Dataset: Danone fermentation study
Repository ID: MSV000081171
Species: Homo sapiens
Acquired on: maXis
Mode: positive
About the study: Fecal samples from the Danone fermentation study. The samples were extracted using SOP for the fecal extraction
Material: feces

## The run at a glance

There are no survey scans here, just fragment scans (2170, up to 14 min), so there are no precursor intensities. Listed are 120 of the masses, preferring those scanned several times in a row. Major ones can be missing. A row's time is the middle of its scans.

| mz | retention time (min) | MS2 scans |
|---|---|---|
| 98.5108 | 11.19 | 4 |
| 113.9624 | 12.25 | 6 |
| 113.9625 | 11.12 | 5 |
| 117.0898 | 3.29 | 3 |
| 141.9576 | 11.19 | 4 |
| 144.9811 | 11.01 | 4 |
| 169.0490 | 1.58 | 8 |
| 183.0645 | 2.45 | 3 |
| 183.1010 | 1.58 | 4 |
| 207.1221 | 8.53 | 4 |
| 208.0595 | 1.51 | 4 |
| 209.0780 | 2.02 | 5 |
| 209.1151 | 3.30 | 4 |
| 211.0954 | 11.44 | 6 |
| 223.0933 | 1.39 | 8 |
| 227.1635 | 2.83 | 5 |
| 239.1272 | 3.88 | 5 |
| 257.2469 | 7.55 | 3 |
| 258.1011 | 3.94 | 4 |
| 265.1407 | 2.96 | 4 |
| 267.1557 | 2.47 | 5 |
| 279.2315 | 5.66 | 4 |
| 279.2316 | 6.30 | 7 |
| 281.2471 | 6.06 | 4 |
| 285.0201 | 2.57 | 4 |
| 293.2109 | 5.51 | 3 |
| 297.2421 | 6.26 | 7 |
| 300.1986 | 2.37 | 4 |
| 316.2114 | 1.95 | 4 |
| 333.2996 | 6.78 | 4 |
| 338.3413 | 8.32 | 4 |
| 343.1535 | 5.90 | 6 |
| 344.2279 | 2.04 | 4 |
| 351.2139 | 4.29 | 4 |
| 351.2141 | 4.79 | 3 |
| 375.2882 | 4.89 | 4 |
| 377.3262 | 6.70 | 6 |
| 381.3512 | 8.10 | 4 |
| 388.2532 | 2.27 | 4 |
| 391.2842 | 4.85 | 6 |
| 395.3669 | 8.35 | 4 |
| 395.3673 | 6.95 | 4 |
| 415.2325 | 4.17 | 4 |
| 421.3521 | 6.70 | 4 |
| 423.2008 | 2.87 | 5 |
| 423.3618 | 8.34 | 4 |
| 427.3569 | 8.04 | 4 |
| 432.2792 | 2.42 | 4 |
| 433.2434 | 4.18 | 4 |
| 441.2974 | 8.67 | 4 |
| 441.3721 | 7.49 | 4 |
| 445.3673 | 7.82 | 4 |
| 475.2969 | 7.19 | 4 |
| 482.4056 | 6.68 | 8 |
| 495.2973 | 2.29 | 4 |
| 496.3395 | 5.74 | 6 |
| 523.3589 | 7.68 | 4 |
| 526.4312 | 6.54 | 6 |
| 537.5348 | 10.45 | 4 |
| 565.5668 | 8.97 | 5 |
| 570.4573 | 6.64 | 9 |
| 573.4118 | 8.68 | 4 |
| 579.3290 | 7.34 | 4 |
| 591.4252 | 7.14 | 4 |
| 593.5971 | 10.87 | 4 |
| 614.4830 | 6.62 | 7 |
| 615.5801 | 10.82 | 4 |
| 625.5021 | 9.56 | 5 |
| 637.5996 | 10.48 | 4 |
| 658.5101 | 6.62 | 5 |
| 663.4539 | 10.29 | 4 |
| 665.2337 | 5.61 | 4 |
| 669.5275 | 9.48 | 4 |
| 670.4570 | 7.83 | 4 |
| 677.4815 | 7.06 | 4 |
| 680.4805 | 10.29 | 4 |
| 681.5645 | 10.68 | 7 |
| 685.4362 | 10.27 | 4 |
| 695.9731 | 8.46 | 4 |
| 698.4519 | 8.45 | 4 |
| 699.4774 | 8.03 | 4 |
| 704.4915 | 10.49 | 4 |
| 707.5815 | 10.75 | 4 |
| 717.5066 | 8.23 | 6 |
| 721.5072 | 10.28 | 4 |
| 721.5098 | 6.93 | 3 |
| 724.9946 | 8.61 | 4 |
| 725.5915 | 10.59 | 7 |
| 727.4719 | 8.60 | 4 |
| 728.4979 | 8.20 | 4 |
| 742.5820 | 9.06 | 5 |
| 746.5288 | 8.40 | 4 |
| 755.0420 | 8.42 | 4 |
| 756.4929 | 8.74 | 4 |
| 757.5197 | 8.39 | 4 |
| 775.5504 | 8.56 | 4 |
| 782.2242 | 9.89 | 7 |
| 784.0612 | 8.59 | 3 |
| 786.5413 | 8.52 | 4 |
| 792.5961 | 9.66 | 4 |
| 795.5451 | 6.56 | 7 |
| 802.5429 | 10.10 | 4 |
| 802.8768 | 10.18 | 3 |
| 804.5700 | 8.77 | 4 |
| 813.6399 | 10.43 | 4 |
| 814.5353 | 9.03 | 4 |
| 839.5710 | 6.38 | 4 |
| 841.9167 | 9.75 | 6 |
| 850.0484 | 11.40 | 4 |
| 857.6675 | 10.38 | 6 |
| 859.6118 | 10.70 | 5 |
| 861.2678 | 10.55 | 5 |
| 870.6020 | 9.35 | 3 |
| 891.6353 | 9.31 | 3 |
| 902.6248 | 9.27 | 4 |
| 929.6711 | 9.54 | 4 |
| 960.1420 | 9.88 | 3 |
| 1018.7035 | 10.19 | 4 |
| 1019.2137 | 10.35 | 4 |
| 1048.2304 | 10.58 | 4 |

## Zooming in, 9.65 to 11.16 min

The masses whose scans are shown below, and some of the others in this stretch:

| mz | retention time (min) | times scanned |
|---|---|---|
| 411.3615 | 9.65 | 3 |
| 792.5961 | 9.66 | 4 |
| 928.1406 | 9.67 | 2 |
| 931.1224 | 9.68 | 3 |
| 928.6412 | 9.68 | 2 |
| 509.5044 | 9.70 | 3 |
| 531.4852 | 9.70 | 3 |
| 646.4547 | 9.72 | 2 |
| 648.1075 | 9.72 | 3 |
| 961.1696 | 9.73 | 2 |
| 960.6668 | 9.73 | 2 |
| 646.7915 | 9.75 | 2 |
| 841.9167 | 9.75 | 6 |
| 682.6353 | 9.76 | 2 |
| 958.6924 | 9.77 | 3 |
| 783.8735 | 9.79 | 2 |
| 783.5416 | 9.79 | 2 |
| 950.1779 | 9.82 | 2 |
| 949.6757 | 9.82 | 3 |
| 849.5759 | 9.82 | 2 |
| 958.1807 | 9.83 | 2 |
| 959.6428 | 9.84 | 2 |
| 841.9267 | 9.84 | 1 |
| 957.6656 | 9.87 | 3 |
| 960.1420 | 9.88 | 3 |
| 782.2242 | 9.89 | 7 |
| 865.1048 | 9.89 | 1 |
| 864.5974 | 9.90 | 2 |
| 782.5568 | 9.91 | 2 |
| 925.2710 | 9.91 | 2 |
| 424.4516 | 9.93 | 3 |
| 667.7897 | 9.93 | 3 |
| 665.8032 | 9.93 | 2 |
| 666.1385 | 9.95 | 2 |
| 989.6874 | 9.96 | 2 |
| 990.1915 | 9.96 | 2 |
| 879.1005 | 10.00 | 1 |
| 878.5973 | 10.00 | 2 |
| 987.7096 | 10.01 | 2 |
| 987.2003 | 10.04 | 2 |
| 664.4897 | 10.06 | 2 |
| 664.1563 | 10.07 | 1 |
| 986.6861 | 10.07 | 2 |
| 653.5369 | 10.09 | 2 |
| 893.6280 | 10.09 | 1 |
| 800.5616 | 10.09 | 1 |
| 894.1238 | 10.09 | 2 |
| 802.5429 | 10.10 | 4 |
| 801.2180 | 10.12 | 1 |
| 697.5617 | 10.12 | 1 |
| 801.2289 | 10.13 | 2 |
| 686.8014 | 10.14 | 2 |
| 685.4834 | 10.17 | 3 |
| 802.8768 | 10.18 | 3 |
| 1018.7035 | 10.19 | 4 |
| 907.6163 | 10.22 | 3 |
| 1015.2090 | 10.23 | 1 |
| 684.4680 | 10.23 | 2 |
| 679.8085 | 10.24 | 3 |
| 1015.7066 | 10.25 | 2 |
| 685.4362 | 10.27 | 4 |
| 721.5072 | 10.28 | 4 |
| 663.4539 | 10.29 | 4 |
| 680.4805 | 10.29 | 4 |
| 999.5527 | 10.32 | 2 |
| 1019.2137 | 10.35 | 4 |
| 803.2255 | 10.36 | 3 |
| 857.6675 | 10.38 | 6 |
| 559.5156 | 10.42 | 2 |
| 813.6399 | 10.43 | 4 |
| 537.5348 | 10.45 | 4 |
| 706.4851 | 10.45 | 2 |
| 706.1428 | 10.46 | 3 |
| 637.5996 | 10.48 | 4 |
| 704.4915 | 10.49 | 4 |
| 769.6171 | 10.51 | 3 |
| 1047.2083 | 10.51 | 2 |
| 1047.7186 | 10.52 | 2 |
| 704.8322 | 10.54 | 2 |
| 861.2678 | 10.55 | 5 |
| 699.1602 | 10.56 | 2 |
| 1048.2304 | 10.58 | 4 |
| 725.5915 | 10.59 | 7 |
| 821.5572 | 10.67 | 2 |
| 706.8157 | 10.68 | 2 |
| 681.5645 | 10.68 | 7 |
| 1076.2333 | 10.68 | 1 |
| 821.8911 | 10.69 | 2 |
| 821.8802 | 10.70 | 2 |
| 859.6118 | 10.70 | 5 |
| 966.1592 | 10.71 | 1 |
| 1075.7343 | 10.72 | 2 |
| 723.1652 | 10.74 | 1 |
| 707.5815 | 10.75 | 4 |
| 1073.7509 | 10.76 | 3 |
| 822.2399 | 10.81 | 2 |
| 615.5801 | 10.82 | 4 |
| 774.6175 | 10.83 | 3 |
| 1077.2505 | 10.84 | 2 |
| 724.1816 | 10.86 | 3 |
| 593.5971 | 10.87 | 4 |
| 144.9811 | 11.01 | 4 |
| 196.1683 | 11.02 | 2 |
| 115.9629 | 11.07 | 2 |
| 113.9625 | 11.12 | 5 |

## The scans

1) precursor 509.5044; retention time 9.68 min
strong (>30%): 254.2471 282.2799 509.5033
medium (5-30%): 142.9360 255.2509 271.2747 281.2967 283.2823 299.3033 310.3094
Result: Tentatively N-[2-(tetradecanoylamino)ethyl]hexadecanamide, CCCCCCCCCCCCCCCC(=O)NCCNC(=O)CCCCCCCCCCCCC or a related isomer (C32H64N2O2, [M+H]+). A better scan would help confirm this.
Fragment ions: 254.2471 C16H32NO+; 271.2747 C16H35N2O+; 282.2799 C18H36NO+; 299.3033 C18H39N2O+; 310.3094 C20H40NO+; 509.5033 C32H65N2O2+ precursor

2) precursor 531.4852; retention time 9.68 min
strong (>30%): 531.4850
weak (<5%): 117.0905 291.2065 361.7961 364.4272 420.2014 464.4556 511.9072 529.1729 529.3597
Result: Comes out with scan 1, and the two masses fit one molecule, C32H64N2O2, as [M+H]+ there and [M+Na]+ here. That would make the ion C32H64N2NaO2+.

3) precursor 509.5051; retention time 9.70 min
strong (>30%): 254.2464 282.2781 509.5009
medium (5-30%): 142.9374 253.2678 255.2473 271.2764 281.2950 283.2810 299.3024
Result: Tentatively N-[2-(tetradecanoylamino)ethyl]hexadecanamide, CCCCCCCCCCCCCCCC(=O)NCCNC(=O)CCCCCCCCCCCCC or a related isomer (C32H64N2O2, [M+H]+). A better scan would help confirm this.
Fragment ions: 254.2464 C16H32NO+; 281.2950 C18H37N2+; 282.2781 C18H36NO+; 299.3024 C18H39N2O+; 509.5009 C32H65N2O2+ precursor

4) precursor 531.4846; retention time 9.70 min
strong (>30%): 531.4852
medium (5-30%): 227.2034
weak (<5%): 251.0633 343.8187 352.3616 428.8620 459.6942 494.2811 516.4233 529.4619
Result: Comes out with scan 1, and the two masses fit one molecule, C32H64N2O2, as [M+H]+ there and [M+Na]+ here. The ion is then C32H64N2NaO2+.

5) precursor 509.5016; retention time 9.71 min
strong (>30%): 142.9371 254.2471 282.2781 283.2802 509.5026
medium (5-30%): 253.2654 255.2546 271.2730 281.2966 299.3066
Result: Tentatively N-[2-(tetradecanoylamino)ethyl]hexadecanamide, CCCCCCCCCCCCCCCC(=O)NCCNC(=O)CCCCCCCCCCCCC or a related isomer (C32H64N2O2, [M+H]+). A better scan would help confirm this.
Fragment ions: 254.2471 C16H32NO+; 271.2730 C16H35N2O+; 282.2781 C18H36NO+; 299.3066 C18H39N2O+; 509.5026 C32H65N2O2+ precursor

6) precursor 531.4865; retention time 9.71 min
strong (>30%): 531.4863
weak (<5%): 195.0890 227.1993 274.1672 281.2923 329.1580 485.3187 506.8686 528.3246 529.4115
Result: Elutes with scan 1, and the two masses fit one molecule, C32H64N2O2, as [M+H]+ there and [M+Na]+ here. So this ion is probably C32H64N2NaO2+.

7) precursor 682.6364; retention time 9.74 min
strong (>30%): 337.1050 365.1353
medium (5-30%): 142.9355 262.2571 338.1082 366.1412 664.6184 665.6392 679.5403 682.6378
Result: Composition C42H84NO5+; not identified further. A better scan would help confirm this.

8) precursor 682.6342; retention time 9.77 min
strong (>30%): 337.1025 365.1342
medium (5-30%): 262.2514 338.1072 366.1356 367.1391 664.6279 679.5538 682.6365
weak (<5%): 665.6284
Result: Composition C42H84NO5+; not identified further.

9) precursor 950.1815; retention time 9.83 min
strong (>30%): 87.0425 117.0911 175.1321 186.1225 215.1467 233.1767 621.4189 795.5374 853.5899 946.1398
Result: Ion formula probably C40H40NO26+. Some main peaks are unassigned, so the spectrum may be mixed.

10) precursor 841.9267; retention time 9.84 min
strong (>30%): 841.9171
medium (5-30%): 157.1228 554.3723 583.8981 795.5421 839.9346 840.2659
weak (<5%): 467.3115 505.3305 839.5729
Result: Low-mass fragments fit 157.1228 C9H17O2+. Formula: undetermined. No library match.

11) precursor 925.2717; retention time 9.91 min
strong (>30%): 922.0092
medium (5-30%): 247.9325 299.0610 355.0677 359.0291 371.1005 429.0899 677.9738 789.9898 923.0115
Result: Likely siloxane background ion. A better scan would help confirm this.

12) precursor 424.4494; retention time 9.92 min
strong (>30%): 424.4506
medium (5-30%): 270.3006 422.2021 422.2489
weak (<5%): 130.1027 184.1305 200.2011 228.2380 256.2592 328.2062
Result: Ion formula probably C28H58NO+. A better scan would help confirm this.

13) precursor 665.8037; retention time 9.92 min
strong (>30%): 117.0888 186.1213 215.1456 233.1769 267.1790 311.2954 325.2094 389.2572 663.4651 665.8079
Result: Likely inorganic or metal-containing ion. A better scan would help confirm this.

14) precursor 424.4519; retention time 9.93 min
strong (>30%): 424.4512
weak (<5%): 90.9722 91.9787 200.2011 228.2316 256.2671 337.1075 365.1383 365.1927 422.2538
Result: Ion formula probably C28H58NO+. A better scan would help confirm this.

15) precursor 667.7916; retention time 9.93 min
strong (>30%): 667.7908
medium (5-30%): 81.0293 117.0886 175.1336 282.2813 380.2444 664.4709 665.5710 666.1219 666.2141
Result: Likely inorganic or metal-containing ion. A better scan would help confirm this.

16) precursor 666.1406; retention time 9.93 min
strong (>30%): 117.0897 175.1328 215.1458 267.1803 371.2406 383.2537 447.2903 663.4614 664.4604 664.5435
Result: Likely inorganic or metal-containing ion. A better scan would help confirm this.

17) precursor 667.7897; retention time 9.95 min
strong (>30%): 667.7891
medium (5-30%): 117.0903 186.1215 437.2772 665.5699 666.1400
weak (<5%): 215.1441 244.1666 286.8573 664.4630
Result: Likely inorganic or metal-containing ion. A better scan would help confirm this.

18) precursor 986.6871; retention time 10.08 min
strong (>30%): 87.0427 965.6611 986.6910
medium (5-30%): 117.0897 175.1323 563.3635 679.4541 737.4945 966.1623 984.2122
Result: Low-mass fragments fit 87.0427 C4H7O2+. Formula: undetermined. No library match.

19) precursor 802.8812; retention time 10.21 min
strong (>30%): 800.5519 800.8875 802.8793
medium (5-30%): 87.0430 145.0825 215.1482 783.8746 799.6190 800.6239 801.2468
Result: Low-mass fragments fit 87.0430 C4H7O2+. Formula: undetermined. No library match.

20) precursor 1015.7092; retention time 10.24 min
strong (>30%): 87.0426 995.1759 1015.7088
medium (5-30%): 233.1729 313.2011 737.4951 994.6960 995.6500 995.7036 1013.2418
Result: Neutral losses: HF to 995.7036. Low-mass fragments fit 87.0426 C4H7O2+. Formula: undetermined. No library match.

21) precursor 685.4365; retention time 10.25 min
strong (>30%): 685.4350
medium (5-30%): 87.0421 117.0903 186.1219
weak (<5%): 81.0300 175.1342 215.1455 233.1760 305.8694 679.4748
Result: Ion formula probably C42H63NaO4P+. This ion alone may not settle the call.

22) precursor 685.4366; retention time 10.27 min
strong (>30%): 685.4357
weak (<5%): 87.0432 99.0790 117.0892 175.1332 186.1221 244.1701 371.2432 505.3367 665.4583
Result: Ion formula probably C42H63NaO4P+. This ion alone may not settle the call.

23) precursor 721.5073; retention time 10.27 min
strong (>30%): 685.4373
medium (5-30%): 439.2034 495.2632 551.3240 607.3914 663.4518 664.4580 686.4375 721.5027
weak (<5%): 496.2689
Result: Ion formula probably C44H70N2O4P+. This ion alone may not settle the call. Some main peaks are unassigned, so the spectrum may be mixed.

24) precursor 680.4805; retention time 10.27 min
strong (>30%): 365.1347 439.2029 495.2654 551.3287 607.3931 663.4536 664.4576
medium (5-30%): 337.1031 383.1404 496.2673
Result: [M+NH4]+ of C42H63O4P, probably Tris(2,4-di-tert-butylphenyl)phosphate, CC(C)(C)c1ccc(OP(=O)(Oc2ccc(C(C)(C)C)cc2C(C)(C)C)Oc2ccc(C(C)(C)C)cc2C(C)(C)C)c(C(C)(C)C)c1. Class: Organic phosphoric acids and derivatives.
Chance of each structure for C42H63O4P [M+NH4]+: Tris(2,4-di-tert-butylphenyl)phosphate, CC(C)(C)c1ccc(OP(=O)(Oc2ccc(C(C)(C)C)cc2C(C)(C)C)Oc2ccc(C(C)(C)C)cc2C(C)(C)C)c(C(C)(C)C)c1, p=79%; something else, p=21%
Fragment ions: 383.1404 C22H24O4P+; 439.2029 C26H32O4P+; 495.2654 C30H40O4P+; 551.3287 C34H48O4P+; 607.3931 C38H56O4P+ (loss of C4H11N); 663.4536 C42H64O4P+ (loss of NH3); 664.4576 C42H65O4P+•

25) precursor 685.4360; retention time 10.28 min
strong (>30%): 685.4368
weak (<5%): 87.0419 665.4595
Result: Comes out with scan 24, and the two masses fit one molecule, C42H63O4P, as [M+NH4]+ there and [M+Na]+ here. The ion is then C42H63NaO4P+.

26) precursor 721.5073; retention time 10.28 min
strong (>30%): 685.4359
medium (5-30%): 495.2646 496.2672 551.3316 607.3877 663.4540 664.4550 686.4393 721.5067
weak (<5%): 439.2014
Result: Ion formula probably C44H70N2O4P+. This ion alone may not settle the call. Some main peaks are unassigned, so the spectrum may be mixed.

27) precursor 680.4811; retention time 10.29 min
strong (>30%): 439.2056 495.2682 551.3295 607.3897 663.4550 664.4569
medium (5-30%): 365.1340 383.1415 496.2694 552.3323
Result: [M+NH4]+ of C42H63O4P, probably Tris(2,4-di-tert-butylphenyl)phosphate, CC(C)(C)c1ccc(OP(=O)(Oc2ccc(C(C)(C)C)cc2C(C)(C)C)Oc2ccc(C(C)(C)C)cc2C(C)(C)C)c(C(C)(C)C)c1. Class: Organic phosphoric acids and derivatives.
Chance of each structure for C42H63O4P [M+NH4]+: Tris(2,4-di-tert-butylphenyl)phosphate, CC(C)(C)c1ccc(OP(=O)(Oc2ccc(C(C)(C)C)cc2C(C)(C)C)Oc2ccc(C(C)(C)C)cc2C(C)(C)C)c(C(C)(C)C)c1, p=77%; something else, p=23%
Fragment ions: 383.1415 C22H24O4P+; 551.3295 C34H48O4P+; 607.3897 C38H56O4P+ (loss of C4H11N); 663.4550 C42H64O4P+ (loss of NH3); 664.4569 C42H65O4P+•

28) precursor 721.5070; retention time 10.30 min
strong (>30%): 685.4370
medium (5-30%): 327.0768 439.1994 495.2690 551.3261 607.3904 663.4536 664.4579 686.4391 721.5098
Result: Ion formula probably C44H70N2O4P+. This ion alone may not settle the call. Some main peaks are unassigned, so the spectrum may be mixed.

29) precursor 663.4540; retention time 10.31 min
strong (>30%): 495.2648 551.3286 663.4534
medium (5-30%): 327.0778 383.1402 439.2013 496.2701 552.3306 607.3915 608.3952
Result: Elutes with scan 24, and the two masses fit one molecule, C42H63O4P, as [M+NH4]+ there and [M+H]+ here. [M+H]+, C42H63O4P, CC(C)(C)c1ccc(OP(=O)(Oc2ccc(C(C)(C)C)cc2C(C)(C)C)Oc2ccc(C(C)(C)C)cc2C(C)(C)C)c(C(C)(C)C)c1, Tris(2,4-di-tert-butylphenyl)phosphate [level 2]. (Organic acids and derivatives > Organic phosphoric acids and derivatives).
Fragment ions: 383.1402 C22H24O4P+; 439.2013 C26H32O4P+; 495.2648 C30H40O4P+; 551.3286 C34H48O4P+; 607.3915 C38H56O4P+ (loss of C4H8); 608.3952 C38H57O4P+•; 663.4534 C42H64O4P+ precursor

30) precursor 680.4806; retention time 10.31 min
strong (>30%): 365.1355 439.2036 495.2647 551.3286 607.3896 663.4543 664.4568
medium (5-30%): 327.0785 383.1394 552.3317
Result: [M+NH4]+ of C42H63O4P, probably Tris(2,4-di-tert-butylphenyl)phosphate, CC(C)(C)c1ccc(OP(=O)(Oc2ccc(C(C)(C)C)cc2C(C)(C)C)Oc2ccc(C(C)(C)C)cc2C(C)(C)C)c(C(C)(C)C)c1. Class: Organic phosphoric acids and derivatives.
Chance of each structure for C42H63O4P [M+NH4]+: Tris(2,4-di-tert-butylphenyl)phosphate, CC(C)(C)c1ccc(OP(=O)(Oc2ccc(C(C)(C)C)cc2C(C)(C)C)Oc2ccc(C(C)(C)C)cc2C(C)(C)C)c(C(C)(C)C)c1, p=76%; something else, p=24%
Fragment ions: 383.1394 C22H24O4P+; 439.2036 C26H32O4P+; 495.2647 C30H40O4P+; 551.3286 C34H48O4P+; 607.3896 C38H56O4P+ (loss of C4H11N); 663.4543 C42H64O4P+ (loss of NH3)

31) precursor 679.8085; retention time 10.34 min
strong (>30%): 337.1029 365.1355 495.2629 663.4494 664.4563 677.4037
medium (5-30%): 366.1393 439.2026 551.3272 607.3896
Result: Formula: undetermined. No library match.

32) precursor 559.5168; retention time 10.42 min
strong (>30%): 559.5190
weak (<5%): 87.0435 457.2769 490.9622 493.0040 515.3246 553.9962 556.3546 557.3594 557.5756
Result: Ion formula probably C34H68N2NaO2+. This ion alone may not settle the call.

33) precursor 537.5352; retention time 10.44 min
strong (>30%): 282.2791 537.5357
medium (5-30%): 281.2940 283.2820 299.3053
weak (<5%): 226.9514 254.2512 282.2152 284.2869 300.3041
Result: Tentatively N-[2-(hexadecanoylamino)ethyl]hexadecanamide, CCCCCCCCCCCCCCCC(=O)NCCNC(=O)CCCCCCCCCCCCCCC or a related isomer (C34H68N2O2, [M+H]+). Class: Fatty Acyls.
Fragment ions: 281.2940 C18H37N2+; 282.2791 C18H36NO+; 299.3053 C18H39N2O+; 537.5357 C34H69N2O2+ precursor

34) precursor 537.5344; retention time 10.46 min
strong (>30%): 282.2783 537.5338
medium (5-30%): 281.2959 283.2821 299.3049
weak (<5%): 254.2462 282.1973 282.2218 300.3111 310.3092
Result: Tentatively N-[2-(hexadecanoylamino)ethyl]hexadecanamide, CCCCCCCCCCCCCCCC(=O)NCCNC(=O)CCCCCCCCCCCCCCC or a related isomer (C34H68N2O2, [M+H]+). Class: Fatty Acyls.
Fragment ions: 281.2959 C18H37N2+; 282.2783 C18H36NO+; 299.3049 C18H39N2O+; 537.5338 C34H69N2O2+ precursor

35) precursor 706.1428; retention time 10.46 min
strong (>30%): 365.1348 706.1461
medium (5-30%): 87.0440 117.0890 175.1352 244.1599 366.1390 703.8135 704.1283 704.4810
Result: Low-mass fragments fit 87.0440 C4H7O2+. Formula: undetermined. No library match.

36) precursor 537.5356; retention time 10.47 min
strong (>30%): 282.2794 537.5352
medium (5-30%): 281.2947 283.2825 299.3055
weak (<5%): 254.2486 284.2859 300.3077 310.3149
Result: Tentatively N-[2-(hexadecanoylamino)ethyl]hexadecanamide, CCCCCCCCCCCCCCCC(=O)NCCNC(=O)CCCCCCCCCCCCCCC or a related isomer (C34H68N2O2, [M+H]+). Class: Fatty Acyls.
Fragment ions: 281.2947 C18H37N2+; 282.2794 C18H36NO+; 299.3055 C18H39N2O+; 537.5352 C34H69N2O2+ precursor

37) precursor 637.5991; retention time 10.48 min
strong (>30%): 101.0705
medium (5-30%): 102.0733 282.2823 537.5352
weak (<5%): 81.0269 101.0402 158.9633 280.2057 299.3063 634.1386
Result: Likely inorganic or metal-containing ion. A better scan would help confirm this.

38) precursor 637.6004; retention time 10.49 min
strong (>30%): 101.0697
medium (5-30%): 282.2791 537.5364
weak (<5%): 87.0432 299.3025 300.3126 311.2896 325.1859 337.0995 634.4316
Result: Likely inorganic or metal-containing ion. A better scan would help confirm this.

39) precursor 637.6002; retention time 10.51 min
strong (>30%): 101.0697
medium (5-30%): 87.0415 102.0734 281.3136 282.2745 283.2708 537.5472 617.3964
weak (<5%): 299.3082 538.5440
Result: Likely inorganic or metal-containing ion. A better scan would help confirm this.

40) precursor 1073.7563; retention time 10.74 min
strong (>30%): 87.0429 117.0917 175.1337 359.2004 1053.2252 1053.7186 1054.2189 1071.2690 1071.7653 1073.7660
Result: Low-mass fragments fit 117.0917 C6H13O2+, 87.0429 C4H7O2+. Formula: undetermined. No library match.

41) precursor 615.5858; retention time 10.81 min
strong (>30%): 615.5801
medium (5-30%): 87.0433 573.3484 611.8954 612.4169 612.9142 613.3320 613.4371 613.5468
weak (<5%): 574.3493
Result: Low-mass fragments fit 87.0433 C4H7O2+. Formula: undetermined. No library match.

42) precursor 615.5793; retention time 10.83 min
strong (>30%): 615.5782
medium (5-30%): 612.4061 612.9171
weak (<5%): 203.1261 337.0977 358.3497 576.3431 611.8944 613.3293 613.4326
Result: Ion formula probably C38H76N2NaO2+. This ion alone may not settle the call.

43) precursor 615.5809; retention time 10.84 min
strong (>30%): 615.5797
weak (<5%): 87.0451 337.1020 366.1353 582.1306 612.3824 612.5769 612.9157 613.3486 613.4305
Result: Ion formula probably C38H76N2NaO2+. This ion alone may not settle the call.

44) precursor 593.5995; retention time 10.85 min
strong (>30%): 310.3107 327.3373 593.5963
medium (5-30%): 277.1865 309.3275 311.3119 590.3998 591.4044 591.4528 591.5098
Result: Tentatively CCCCCCCCCCCCCCCCCC(=O)NCCNC(=O)CCCCCCCCCCCCCCCCC or a related isomer (C38H76N2O2, [M+H]+). A better scan would help confirm this.
Fragment ions: 309.3275 C20H41N2+; 310.3107 C20H40NO+; 327.3373 C20H43N2O+; 593.5963 C38H77N2O2+ precursor

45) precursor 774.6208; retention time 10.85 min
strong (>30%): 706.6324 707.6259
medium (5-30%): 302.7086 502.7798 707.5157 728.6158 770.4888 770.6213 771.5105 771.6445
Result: Neutral losses: CH2O2 to 728.6158. Formula: undetermined. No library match.

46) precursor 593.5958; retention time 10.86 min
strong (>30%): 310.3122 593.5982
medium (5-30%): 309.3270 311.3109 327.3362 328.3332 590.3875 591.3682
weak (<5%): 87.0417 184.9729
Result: Composition C38H77N2O2+; not identified further. A better scan would help confirm this.

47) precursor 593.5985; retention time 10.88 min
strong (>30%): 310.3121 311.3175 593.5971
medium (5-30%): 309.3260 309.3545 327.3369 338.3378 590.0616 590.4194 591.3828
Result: Ion formula probably C38H77N2O2+. A better scan would help confirm this.

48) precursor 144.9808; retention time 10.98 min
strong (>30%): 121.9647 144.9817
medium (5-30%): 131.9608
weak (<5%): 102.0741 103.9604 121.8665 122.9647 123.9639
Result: Likely inorganic or metal-containing ion.

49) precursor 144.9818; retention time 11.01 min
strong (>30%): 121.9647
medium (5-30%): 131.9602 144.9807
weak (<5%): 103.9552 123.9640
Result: Likely inorganic or metal-containing ion.

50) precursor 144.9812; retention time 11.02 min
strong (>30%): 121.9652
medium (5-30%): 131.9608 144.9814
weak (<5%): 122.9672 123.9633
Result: Likely inorganic or metal-containing ion.

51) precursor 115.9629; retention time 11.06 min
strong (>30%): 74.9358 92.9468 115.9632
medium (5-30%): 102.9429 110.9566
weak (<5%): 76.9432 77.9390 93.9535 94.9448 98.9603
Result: Likely inorganic or metal-containing ion.

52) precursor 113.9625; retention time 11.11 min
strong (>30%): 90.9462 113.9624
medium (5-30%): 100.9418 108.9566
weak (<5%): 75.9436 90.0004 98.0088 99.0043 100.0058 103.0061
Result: Reads as iron adduct ion (FeC2H4NO+). A better scan would help confirm this.

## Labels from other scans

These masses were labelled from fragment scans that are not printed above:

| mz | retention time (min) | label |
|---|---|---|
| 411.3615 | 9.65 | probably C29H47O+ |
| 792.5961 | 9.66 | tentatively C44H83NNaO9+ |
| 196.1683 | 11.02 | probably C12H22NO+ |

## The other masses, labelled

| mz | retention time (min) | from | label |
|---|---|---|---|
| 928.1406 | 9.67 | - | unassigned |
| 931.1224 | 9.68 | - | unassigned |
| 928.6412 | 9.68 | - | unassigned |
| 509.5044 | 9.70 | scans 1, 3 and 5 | tentatively N-[2-(tetradecanoylamino)ethyl]hexadecanamide or an isomer, C32H64N2O2 [M+H]+, usually a lab contaminant |
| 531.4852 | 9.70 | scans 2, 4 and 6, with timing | probably [M+Na]+ of the molecule that gives 509.5044 (C32H64N2O2), usually a lab contaminant |
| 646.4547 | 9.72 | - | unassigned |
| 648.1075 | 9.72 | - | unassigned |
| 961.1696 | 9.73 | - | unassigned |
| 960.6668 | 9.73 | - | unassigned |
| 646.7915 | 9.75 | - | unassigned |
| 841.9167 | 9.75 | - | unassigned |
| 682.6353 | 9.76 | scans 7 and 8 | probably C42H84NO5+ |
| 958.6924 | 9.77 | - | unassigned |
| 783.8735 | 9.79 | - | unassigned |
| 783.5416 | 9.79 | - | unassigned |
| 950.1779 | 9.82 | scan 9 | tentatively C40H40NO26+ (the spectrum may be mixed) |
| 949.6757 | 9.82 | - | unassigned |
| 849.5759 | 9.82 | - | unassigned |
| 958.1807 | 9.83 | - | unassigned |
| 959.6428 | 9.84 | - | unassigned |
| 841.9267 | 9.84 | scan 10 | unassigned |
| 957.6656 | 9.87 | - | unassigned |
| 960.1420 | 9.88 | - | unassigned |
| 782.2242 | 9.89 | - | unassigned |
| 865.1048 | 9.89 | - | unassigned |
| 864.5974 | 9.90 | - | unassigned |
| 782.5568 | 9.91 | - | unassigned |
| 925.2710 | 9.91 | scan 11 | probably a siloxane background ion |
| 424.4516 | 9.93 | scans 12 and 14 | tentatively C28H58NO+ |
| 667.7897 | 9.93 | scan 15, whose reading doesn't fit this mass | unassigned |
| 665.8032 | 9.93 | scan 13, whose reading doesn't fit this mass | unassigned |
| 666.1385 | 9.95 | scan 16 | probably an inorganic or metal-containing ion |
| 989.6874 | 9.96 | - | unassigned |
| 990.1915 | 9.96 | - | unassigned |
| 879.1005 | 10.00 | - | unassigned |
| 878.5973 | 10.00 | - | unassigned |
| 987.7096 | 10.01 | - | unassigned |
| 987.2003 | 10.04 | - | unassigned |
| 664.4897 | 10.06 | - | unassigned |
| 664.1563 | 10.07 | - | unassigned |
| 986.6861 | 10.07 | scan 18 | unassigned |
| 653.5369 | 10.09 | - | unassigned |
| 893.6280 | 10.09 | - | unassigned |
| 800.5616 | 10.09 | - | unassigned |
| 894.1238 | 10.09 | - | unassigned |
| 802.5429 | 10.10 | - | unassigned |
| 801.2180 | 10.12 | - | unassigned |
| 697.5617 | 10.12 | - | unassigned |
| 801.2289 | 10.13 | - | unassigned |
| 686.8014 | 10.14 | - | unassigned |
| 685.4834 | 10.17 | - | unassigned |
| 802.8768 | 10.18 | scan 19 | unassigned |
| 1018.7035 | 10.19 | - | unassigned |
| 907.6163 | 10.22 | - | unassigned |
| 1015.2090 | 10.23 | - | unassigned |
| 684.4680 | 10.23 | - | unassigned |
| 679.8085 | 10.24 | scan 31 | unassigned |
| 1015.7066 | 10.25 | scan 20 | unassigned |
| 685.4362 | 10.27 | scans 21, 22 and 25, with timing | probably [M+Na]+ of the molecule that gives 663.4539 (putatively Tris(2,4-di-tert-butylphenyl)phosphate), usually a lab contaminant |
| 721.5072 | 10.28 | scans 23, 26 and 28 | tentatively C44H70N2O4P+ (the spectrum may be mixed) |
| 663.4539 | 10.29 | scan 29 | putatively Tris(2,4-di-tert-butylphenyl)phosphate, C42H63O4P [M+H]+, usually a lab contaminant |
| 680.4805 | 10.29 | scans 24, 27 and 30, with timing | probably [M+NH4]+ of the molecule that gives 663.4539 (putatively Tris(2,4-di-tert-butylphenyl)phosphate), usually a lab contaminant |
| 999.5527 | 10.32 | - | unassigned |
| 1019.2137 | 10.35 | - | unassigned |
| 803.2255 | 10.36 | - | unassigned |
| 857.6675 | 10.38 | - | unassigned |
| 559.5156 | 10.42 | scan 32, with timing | probably [M+Na]+ of the molecule that gives 537.5348 (tentatively N-[2-(hexadecanoylamino)ethyl]hexadecanamide or an isomer), usually a lab contaminant |
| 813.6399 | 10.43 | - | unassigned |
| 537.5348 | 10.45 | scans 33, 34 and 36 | tentatively N-[2-(hexadecanoylamino)ethyl]hexadecanamide or an isomer, C34H68N2O2 [M+H]+, usually a lab contaminant |
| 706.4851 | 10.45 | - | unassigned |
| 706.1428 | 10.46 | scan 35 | unassigned |
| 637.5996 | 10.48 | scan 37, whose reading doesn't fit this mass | unassigned |
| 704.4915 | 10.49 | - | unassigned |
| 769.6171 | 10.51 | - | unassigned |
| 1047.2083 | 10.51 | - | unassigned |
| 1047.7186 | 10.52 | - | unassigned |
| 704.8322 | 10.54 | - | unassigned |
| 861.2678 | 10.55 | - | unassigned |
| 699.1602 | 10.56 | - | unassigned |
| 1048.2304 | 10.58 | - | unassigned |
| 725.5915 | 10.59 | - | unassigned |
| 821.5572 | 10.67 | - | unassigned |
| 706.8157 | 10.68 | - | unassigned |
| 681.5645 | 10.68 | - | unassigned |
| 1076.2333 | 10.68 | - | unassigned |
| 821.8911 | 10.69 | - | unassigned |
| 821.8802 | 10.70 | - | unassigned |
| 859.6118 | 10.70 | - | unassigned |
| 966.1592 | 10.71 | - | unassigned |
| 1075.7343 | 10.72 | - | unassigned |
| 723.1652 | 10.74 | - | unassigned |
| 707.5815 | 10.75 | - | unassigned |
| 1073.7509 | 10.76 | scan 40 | unassigned |
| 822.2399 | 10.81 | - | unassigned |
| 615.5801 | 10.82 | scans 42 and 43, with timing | probably [M+Na]+ of the molecule that gives 593.5971 (C38H76N2O2), usually a lab contaminant |
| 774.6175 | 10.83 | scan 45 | unassigned |
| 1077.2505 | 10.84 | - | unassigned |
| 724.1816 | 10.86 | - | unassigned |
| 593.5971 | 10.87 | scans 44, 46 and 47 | tentatively CCCCCCCCCCCCCCCCCC(=O)NCCNC(=O)CCCCCCCCCCCCCCCCC or an isomer, C38H76N2O2 [M+H]+, usually a lab contaminant |
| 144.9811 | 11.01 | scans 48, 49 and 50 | probably an inorganic or metal-containing ion |
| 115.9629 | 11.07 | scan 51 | probably an inorganic or metal-containing ion |
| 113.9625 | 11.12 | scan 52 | probably an iron adduct ion |

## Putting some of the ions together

- At 9.70 min, 2 masses probably come from one molecule, tentatively N-[2-(tetradecanoylamino)ethyl]hexadecanamide or an isomer (C32H64N2O2), usually a lab contaminant: 509.5044 [M+H]+ and 531.4852 [M+Na]+.
- At 10.29 min, 3 masses probably come from one molecule, putatively Tris(2,4-di-tert-butylphenyl)phosphate (C42H63O4P), usually a lab contaminant: 663.4539 [M+H]+, 685.4362 [M+Na]+ and 680.4805 [M+NH4]+.
- At 10.45 min, 2 masses probably come from one molecule, tentatively N-[2-(hexadecanoylamino)ethyl]hexadecanamide or an isomer (C34H68N2O2), usually a lab contaminant: 537.5348 [M+H]+ and 559.5156 [M+Na]+.
- At 10.87 min, 2 masses probably come from one molecule, tentatively CCCCCCCCCCCCCCCCCC(=O)NCCNC(=O)CCCCCCCCCCCCCCCCC or an isomer (C38H76N2O2), usually a lab contaminant: 593.5971 [M+H]+ and 615.5801 [M+Na]+.